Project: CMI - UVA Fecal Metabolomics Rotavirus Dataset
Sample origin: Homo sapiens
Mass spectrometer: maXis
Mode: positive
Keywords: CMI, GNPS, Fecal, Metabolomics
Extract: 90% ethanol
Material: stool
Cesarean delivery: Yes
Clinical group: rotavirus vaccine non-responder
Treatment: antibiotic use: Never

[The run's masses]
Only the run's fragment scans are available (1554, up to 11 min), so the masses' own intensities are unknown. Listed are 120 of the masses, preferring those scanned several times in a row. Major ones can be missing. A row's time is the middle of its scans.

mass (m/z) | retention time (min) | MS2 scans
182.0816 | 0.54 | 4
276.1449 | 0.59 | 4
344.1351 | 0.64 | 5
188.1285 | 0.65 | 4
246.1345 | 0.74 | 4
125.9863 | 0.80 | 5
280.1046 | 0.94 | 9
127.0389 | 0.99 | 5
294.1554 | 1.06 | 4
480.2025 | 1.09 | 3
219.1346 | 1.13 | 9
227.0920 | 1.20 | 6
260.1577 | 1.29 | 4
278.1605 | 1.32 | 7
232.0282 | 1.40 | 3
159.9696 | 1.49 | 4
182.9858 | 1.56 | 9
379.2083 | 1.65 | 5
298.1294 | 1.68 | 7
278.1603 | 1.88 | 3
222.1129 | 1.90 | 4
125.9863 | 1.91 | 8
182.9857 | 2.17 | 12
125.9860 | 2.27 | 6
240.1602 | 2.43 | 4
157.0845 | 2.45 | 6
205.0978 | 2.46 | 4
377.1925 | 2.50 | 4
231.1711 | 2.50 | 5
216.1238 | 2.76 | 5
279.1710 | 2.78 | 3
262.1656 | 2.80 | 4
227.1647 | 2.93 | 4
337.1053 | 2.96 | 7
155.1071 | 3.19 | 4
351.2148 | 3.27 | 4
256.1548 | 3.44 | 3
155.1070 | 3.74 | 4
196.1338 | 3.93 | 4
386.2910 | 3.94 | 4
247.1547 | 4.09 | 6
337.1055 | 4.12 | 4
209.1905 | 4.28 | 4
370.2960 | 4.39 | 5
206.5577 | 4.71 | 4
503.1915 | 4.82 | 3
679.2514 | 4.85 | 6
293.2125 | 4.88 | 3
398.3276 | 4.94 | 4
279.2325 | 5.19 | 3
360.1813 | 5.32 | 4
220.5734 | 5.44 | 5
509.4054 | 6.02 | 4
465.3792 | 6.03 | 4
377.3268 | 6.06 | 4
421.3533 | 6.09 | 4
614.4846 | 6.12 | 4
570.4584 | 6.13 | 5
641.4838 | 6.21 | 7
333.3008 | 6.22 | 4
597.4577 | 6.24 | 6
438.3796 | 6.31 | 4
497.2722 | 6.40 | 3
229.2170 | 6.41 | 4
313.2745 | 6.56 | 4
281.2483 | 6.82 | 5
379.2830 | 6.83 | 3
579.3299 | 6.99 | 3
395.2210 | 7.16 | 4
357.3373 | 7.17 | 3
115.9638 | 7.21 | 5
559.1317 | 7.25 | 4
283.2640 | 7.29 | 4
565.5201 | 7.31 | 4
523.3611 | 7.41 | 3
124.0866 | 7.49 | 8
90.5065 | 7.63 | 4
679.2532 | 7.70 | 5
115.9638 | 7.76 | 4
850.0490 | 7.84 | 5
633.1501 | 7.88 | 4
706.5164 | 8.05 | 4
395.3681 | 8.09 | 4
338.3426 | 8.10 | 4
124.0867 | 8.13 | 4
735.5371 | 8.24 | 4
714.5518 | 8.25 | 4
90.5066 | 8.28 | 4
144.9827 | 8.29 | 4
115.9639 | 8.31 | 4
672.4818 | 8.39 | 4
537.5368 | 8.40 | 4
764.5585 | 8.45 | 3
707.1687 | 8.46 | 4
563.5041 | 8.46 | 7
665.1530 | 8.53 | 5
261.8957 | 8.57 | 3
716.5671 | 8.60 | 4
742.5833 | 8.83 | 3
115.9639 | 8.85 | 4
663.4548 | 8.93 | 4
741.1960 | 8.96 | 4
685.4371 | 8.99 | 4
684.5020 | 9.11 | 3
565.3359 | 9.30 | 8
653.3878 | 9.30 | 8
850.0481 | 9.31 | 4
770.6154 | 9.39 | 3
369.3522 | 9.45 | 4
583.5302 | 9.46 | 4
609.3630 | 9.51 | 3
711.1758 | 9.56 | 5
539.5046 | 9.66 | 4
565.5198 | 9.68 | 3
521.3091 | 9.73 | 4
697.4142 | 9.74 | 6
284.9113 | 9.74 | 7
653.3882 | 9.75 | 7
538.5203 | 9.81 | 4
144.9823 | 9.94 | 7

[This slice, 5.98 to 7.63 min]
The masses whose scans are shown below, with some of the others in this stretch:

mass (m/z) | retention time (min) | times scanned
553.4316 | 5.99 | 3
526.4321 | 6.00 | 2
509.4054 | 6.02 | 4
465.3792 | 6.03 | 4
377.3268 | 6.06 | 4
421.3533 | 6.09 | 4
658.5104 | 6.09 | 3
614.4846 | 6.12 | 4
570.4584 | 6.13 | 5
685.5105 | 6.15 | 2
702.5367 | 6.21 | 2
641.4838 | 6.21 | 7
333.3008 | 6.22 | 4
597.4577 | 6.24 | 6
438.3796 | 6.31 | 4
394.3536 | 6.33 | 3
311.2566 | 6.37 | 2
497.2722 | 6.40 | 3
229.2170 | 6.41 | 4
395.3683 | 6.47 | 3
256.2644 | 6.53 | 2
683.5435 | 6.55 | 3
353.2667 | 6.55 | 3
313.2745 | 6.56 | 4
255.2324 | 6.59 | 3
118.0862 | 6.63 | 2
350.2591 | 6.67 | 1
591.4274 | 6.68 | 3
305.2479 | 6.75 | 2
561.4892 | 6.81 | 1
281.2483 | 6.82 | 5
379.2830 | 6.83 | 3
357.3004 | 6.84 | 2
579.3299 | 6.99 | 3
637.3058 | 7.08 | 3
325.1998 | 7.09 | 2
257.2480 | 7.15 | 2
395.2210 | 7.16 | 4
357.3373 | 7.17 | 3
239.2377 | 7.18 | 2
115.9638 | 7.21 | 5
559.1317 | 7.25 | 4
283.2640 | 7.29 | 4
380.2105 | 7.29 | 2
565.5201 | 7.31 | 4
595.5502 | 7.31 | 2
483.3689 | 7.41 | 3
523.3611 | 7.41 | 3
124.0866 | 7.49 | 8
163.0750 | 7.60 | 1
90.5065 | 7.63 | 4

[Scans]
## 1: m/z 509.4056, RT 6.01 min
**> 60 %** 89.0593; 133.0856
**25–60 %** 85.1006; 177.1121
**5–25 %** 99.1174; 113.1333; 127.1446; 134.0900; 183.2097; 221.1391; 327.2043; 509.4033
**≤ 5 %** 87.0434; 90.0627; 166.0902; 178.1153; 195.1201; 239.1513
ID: Peaks explained: 113.1333 C8H17+, 99.1174 C7H15+, 87.0434 C4H7O2+, 85.1006 C6H13+. Ion C27H57O8+, likely [M+H]+ of C27H56O8; structure open. Class: Organooxygen compounds.
Chance of each structure for C27H56O8 [M+H]+:
- CCCCCCCCCCCCCOCCOCCOCCOCCOCCOCCOCCO 13%
- CC(C)CCCCCCCCCCOCCOCCOCCOCCOCCOCCOCCO 9%
- something else 78%

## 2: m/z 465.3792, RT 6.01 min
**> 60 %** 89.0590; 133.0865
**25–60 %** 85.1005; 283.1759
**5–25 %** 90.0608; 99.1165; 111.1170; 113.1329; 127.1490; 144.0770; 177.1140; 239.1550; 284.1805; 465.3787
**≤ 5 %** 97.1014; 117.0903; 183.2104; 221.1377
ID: Ion C25H53O7+, likely [M+H]+ of C25H52O7; structure open.

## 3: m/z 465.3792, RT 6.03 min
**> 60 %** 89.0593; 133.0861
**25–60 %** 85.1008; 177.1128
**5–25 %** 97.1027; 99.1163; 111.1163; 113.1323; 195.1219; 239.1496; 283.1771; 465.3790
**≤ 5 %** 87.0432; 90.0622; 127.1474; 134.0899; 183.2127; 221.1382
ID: Ion C25H53O7+, likely [M+H]+ of C25H52O7; structure open. Class: Organooxygen compounds.

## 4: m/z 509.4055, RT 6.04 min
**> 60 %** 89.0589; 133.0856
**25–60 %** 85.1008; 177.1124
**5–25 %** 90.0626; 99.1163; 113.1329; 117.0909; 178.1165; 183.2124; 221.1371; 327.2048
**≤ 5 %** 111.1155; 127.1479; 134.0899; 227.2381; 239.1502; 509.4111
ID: Fragment formulas: 113.1329 C8H17+, 99.1163 C7H15+, 85.1008 C6H13+. Ion C27H57O8+, likely [M+H]+ of C27H56O8; structure open.
Chance of each structure for C27H56O8 [M+H]+:
- CCCCCCCCCCCCCOCCOCCOCCOCCOCCOCCOCCO 13%
- CC(C)CCCCCCCCCCOCCOCCOCCOCCOCCOCCOCCO 9%
- something else 78%

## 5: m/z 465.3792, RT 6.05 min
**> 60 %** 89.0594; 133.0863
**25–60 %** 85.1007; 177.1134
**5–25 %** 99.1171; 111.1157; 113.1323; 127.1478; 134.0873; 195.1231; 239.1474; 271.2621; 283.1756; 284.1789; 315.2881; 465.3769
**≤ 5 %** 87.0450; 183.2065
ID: Assigned ions: 283.1756 C12H27O7+, 85.1007 C6H13+. Ion C25H53O7+, likely [M+H]+ of C25H52O7; structure open. Class: Organooxygen compounds.

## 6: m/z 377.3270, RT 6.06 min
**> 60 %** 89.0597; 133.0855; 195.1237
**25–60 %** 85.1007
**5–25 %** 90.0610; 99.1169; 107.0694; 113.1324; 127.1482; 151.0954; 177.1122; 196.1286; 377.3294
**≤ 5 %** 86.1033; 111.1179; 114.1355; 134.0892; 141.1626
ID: Fragment formulas: 195.1237 C8H19O5+, 127.1482 C9H19+, 113.1324 C8H17+, 107.0694 C4H11O3+, 99.1169 C7H15+, 85.1007 C6H13+. Ion C21H45O5+, likely [M+H]+ of C21H44O5; structure open. Class: Organooxygen compounds.
Chance of each structure for C21H44O5 [M+H]+:
- 2-[2-[2-(2-tridecoxyethoxy)ethoxy]ethoxy]ethanol, CCCCCCCCCCCCCOCCOCCOCCOCCO 43%
- 2-[2-[2-[2-(11-methyldodecoxy)ethoxy]ethoxy]ethoxy]ethanol, CC(C)CCCCCCCCCCOCCOCCOCCOCCO 5%
- something else 52%

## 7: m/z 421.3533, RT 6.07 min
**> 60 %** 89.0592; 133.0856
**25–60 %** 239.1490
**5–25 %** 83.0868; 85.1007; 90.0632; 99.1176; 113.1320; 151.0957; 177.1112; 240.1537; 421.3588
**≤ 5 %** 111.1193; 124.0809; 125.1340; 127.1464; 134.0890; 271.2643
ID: Ion C23H49O6+, likely [M+H]+ of C23H48O6; structure open.
Chance of each structure for C23H48O6 [M+H]+:
- 2-[2-[2-[2-(2-tridecoxyethoxy)ethoxy]ethoxy]ethoxy]ethanol, CCCCCCCCCCCCCOCCOCCOCCOCCOCCO 46%
- CC(C)CC(C)CC(C)CC(C)COCCOCCOCCOCCOCCO 4%
- CC(C)CC(C)CCCC(C)CCOCCOCCOCCOCCOCCO 3%
- something else 47%

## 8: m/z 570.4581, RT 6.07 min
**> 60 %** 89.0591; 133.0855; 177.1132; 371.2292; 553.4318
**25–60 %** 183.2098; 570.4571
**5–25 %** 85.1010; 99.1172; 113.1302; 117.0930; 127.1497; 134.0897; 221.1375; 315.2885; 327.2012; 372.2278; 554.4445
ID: Peaks explained: 553.4318 C29H61O9+, 371.2292 C16H35O9+, 177.1132 C8H17O4+, 133.0855 C6H13O3+, 89.0591 C4H9O2+, 85.1010 C6H13+. Ion C29H64NO9+, likely [M+NH4]+ of C29H60O9; structure open. Class: Organooxygen compounds.
Chance of each structure for C29H60O9 [M+NH4]+:
- CCCCCCCCCCCCCOCCOCCOCCOCCOCCOCCOCCOCCO 33%
- CC(C)CCCCCCCCCCOCCOCCOCCOCCOCCOCCOCCOCCO 7%
- something else 60%

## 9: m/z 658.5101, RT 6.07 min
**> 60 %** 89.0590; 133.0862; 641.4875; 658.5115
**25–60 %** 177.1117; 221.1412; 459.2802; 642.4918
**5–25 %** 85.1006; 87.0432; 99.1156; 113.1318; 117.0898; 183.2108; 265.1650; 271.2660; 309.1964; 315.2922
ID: Ion formula C33H72NO11+; adduct and structure open. Class: Organooxygen compounds.

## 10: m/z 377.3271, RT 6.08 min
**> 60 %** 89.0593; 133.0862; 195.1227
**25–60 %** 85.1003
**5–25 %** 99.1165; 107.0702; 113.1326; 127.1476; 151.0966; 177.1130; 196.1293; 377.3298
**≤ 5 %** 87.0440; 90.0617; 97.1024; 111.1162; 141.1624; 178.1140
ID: Peaks explained: 195.1227 C8H19O5+, 113.1326 C8H17+, 99.1165 C7H15+, 85.1003 C6H13+. Ion C21H45O5+, likely [M+H]+ of C21H44O5; structure open. Class: Organooxygen compounds.
Chance of each structure for C21H44O5 [M+H]+:
- 2-[2-[2-(2-tridecoxyethoxy)ethoxy]ethoxy]ethanol, CCCCCCCCCCCCCOCCOCCOCCOCCO 43%
- 2-[2-[2-[2-(11-methyldodecoxy)ethoxy]ethoxy]ethoxy]ethanol, CC(C)CCCCCCCCCCOCCOCCOCCOCCO 5%
- something else 52%

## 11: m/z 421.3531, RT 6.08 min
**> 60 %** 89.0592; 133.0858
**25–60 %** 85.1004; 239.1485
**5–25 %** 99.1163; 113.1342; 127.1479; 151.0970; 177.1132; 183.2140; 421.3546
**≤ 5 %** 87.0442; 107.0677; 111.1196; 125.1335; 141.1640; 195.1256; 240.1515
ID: Ion C23H49O6+, likely [M+H]+ of C23H48O6; structure open.
Chance of each structure for C23H48O6 [M+H]+:
- 2-[2-[2-[2-(2-tridecoxyethoxy)ethoxy]ethoxy]ethoxy]ethanol, CCCCCCCCCCCCCOCCOCCOCCOCCOCCO 46%
- CC(C)CC(C)CC(C)CC(C)COCCOCCOCCOCCOCCO 4%
- CC(C)CC(C)CCCC(C)CCOCCOCCOCCOCCOCCO 3%
- something else 47%

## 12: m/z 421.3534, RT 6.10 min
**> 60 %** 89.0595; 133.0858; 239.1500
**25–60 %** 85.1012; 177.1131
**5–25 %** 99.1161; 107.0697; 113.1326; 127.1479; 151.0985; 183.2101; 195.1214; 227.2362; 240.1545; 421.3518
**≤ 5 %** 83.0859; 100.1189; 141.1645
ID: Assigned ions: 239.1500 C10H23O6+, 183.2101 C13H27+, 127.1479 C9H19+, 113.1326 C8H17+, 99.1161 C7H15+, 85.1012 C6H13+. Ion C23H49O6+, likely [M+H]+ of C23H48O6; structure open. Class: Organooxygen compounds.
Chance of each structure for C23H48O6 [M+H]+:
- 2-[2-[2-[2-(2-tridecoxyethoxy)ethoxy]ethoxy]ethoxy]ethanol, CCCCCCCCCCCCCOCCOCCOCCOCCOCCO 46%
- CC(C)CC(C)CC(C)CC(C)COCCOCCOCCOCCOCCO 4%
- CC(C)CC(C)CCCC(C)CCOCCOCCOCCOCCOCCO 3%
- something else 47%

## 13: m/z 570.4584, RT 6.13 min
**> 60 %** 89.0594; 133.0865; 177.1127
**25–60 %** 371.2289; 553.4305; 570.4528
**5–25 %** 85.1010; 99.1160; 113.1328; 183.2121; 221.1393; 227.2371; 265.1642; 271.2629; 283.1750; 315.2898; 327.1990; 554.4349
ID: Ion C29H64NO9+, likely [M+NH4]+ of C29H60O9; structure open. Class: Organooxygen compounds.
Chance of each structure for C29H60O9 [M+NH4]+:
- CCCCCCCCCCCCCOCCOCCOCCOCCOCCOCCOCCOCCO 33%
- CC(C)CCCCCCCCCCOCCOCCOCCOCCOCCOCCOCCOCCO 7%
- something else 60%

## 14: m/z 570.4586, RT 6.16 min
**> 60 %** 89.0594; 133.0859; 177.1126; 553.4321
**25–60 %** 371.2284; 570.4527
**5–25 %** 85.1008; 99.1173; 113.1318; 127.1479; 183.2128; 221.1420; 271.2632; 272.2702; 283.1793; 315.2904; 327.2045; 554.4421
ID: Assigned ions: 133.0859 C6H13O3+, 89.0594 C4H9O2+. Ion C29H64NO9+, likely [M+NH4]+ of C29H60O9; structure open. Class: Organooxygen compounds.
Chance of each structure for C29H60O9 [M+NH4]+:
- CCCCCCCCCCCCCOCCOCCOCCOCCOCCOCCOCCOCCO 33%
- CC(C)CCCCCCCCCCOCCOCCOCCOCCOCCOCCOCCOCCO 7%
- something else 60%

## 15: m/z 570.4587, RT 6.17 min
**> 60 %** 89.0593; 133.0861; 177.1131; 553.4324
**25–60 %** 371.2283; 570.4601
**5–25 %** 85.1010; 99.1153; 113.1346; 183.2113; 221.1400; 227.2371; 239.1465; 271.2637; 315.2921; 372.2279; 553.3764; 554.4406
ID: Ion C29H64NO9+, likely [M+NH4]+ of C29H60O9; structure open. Class: Organooxygen compounds.
Chance of each structure for C29H60O9 [M+NH4]+:
- CCCCCCCCCCCCCOCCOCCOCCOCCOCCOCCOCCOCCO 33%
- CC(C)CCCCCCCCCCOCCOCCOCCOCCOCCOCCOCCOCCO 7%
- something else 60%

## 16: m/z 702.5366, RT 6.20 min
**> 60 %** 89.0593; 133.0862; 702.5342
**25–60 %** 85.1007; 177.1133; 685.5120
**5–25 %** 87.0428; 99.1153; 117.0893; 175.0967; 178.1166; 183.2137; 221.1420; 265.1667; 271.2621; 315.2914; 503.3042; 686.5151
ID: Ion formula C35H76NO12+; adduct and structure open. Class: Organooxygen compounds.

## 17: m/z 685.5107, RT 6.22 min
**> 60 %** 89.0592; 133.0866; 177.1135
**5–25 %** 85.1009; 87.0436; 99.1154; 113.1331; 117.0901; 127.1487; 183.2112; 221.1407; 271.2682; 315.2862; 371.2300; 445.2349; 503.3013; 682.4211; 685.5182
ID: Ion formula C35H73O12+; adduct and structure open. Another ion of the same compound would help confirm this.

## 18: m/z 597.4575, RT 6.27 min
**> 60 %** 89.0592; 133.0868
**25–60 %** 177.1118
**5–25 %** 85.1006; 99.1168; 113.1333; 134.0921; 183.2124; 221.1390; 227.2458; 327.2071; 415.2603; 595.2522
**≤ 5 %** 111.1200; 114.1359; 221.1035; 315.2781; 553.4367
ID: Assigned product ions: 177.1118 C8H17O4+, 133.0868 C6H13O3+, 89.0592 C4H9O2+, 85.1006 C6H13+. Ion C31H65O10+, likely [M+H]+ of C31H64O10; structure open. Class: Organooxygen compounds.
Chance of each structure for C31H64O10 [M+H]+:
- CCCCCCCCCCCCCOCCOCCOCCOCCOCCOCCOCCOCCOCCO 26%
- CC(C)CCCCCCCCCCOCCOCCOCCOCCOCCOCCOCCOCCOCCO 4%
- CCCCCCCCCCC(C)COCCOCCOCCOCCOCCOCCOCCOCCOCCO 3%
- something else 67%

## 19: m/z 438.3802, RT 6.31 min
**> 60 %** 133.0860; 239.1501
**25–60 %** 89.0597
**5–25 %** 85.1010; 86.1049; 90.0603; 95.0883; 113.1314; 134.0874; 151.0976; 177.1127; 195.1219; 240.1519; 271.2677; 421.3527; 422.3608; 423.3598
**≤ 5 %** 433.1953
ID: Peaks explained: 421.3527 C23H49O6+, 239.1501 C10H23O6+, 195.1219 C8H19O5+, 151.0976 C6H15O4+, 85.1010 C6H13+. Ion C23H52NO6+, likely [M+NH4]+ of C23H48O6; structure open. Class: Organooxygen compounds.

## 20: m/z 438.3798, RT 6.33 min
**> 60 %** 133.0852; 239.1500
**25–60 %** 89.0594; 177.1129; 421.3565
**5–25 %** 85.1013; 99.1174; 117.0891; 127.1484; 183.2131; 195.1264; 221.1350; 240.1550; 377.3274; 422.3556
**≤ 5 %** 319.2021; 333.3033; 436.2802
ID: Ion C23H52NO6+, likely [M+NH4]+ of C23H48O6; structure open.

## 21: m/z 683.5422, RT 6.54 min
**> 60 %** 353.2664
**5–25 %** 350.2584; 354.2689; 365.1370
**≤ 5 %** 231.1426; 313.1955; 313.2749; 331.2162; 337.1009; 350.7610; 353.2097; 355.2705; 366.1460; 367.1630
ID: Ion formula C38H76NaO8+; adduct and structure open.

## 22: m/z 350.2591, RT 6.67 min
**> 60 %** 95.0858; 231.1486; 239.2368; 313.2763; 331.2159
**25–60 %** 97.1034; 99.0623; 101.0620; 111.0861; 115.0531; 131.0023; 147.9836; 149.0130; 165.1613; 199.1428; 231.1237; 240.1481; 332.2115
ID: Small ions: 95.0858 C7H11+.

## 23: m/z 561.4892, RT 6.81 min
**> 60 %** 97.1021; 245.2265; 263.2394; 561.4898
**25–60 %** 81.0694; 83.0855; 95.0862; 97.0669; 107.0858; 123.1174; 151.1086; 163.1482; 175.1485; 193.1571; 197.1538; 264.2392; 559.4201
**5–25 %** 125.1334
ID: Ion formula C36H65O4+; adduct and structure open.

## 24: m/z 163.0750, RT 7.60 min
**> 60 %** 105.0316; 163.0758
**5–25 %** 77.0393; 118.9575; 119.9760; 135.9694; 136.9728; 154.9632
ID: Ion formula probably C10H11O2+. This scan alone may not settle the call. Much of the strong signal is not assigned to this ion.

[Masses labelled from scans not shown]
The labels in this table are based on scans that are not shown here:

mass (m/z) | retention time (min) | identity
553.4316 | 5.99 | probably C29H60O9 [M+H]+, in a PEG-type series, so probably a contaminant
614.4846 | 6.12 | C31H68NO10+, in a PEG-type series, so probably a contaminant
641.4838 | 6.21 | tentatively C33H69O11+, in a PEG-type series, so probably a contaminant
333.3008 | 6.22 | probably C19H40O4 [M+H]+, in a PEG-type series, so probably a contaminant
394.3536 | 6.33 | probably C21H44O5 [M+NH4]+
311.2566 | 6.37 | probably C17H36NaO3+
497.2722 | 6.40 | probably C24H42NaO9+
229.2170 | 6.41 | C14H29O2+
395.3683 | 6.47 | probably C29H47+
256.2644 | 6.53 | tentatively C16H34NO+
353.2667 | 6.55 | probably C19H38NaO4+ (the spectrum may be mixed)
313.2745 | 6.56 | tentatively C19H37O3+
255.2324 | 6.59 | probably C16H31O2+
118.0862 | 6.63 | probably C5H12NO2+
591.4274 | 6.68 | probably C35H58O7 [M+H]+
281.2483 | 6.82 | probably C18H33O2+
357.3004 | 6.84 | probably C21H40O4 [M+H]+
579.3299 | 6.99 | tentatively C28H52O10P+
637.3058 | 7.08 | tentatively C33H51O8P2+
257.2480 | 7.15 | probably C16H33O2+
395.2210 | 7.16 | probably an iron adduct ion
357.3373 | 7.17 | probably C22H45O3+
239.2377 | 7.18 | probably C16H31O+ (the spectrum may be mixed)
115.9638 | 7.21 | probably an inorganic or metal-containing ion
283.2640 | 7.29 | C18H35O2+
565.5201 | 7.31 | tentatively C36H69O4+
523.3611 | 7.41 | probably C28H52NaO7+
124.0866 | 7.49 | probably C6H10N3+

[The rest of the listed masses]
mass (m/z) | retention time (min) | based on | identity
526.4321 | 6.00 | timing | probably [M+NH4]+ of the molecule that gives 509.4054 (C27H56O8), in a PEG-type series, so probably a contaminant
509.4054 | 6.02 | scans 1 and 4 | probably C27H56O8 [M+H]+, in a PEG-type series, so probably a contaminant
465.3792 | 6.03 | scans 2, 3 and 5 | probably C25H52O7 [M+H]+, in a PEG-type series, so probably a contaminant
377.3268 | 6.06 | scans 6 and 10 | probably C21H44O5 [M+H]+, in a PEG-type series, so probably a contaminant
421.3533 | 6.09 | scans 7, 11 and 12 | probably C23H48O6 [M+H]+, in a PEG-type series, so probably a contaminant
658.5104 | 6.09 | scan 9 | C33H72NO11+, in a PEG-type series, so probably a contaminant
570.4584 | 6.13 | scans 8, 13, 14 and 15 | probably C29H60O9 [M+NH4]+, in a PEG-type series, so probably a contaminant
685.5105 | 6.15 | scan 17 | probably C35H73O12+, in a PEG-type series, so probably a contaminant
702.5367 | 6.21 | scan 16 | C35H76NO12+, in a PEG-type series, so probably a contaminant
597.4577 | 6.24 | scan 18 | probably C31H64O10 [M+H]+, in a PEG-type series, so probably a contaminant
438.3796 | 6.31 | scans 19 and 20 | probably C23H48O6 [M+NH4]+
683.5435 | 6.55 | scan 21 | C38H76NaO8+
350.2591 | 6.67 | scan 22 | unknown
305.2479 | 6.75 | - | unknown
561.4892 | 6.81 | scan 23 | C36H65O4+
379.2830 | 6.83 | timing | probably [M+Na]+ of the molecule that gives 357.3004 (C21H40O4)
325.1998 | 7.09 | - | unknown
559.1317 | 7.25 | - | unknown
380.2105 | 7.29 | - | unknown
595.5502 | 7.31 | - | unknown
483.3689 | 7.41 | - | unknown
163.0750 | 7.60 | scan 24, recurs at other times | tentatively C10H11O2+ (the spectrum may be mixed) (perhaps background, or a peak's tail)
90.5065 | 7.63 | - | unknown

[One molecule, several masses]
- At 6.02 min, 2 masses probably come from one molecule, C27H56O8, in a PEG-type series, so probably a contaminant: 509.4054 [M+H]+ and 526.4321 [M+NH4]+.
- At 6.84 min, 2 masses probably come from one molecule, C21H40O4: 357.3004 [M+H]+ and 379.2830 [M+Na]+.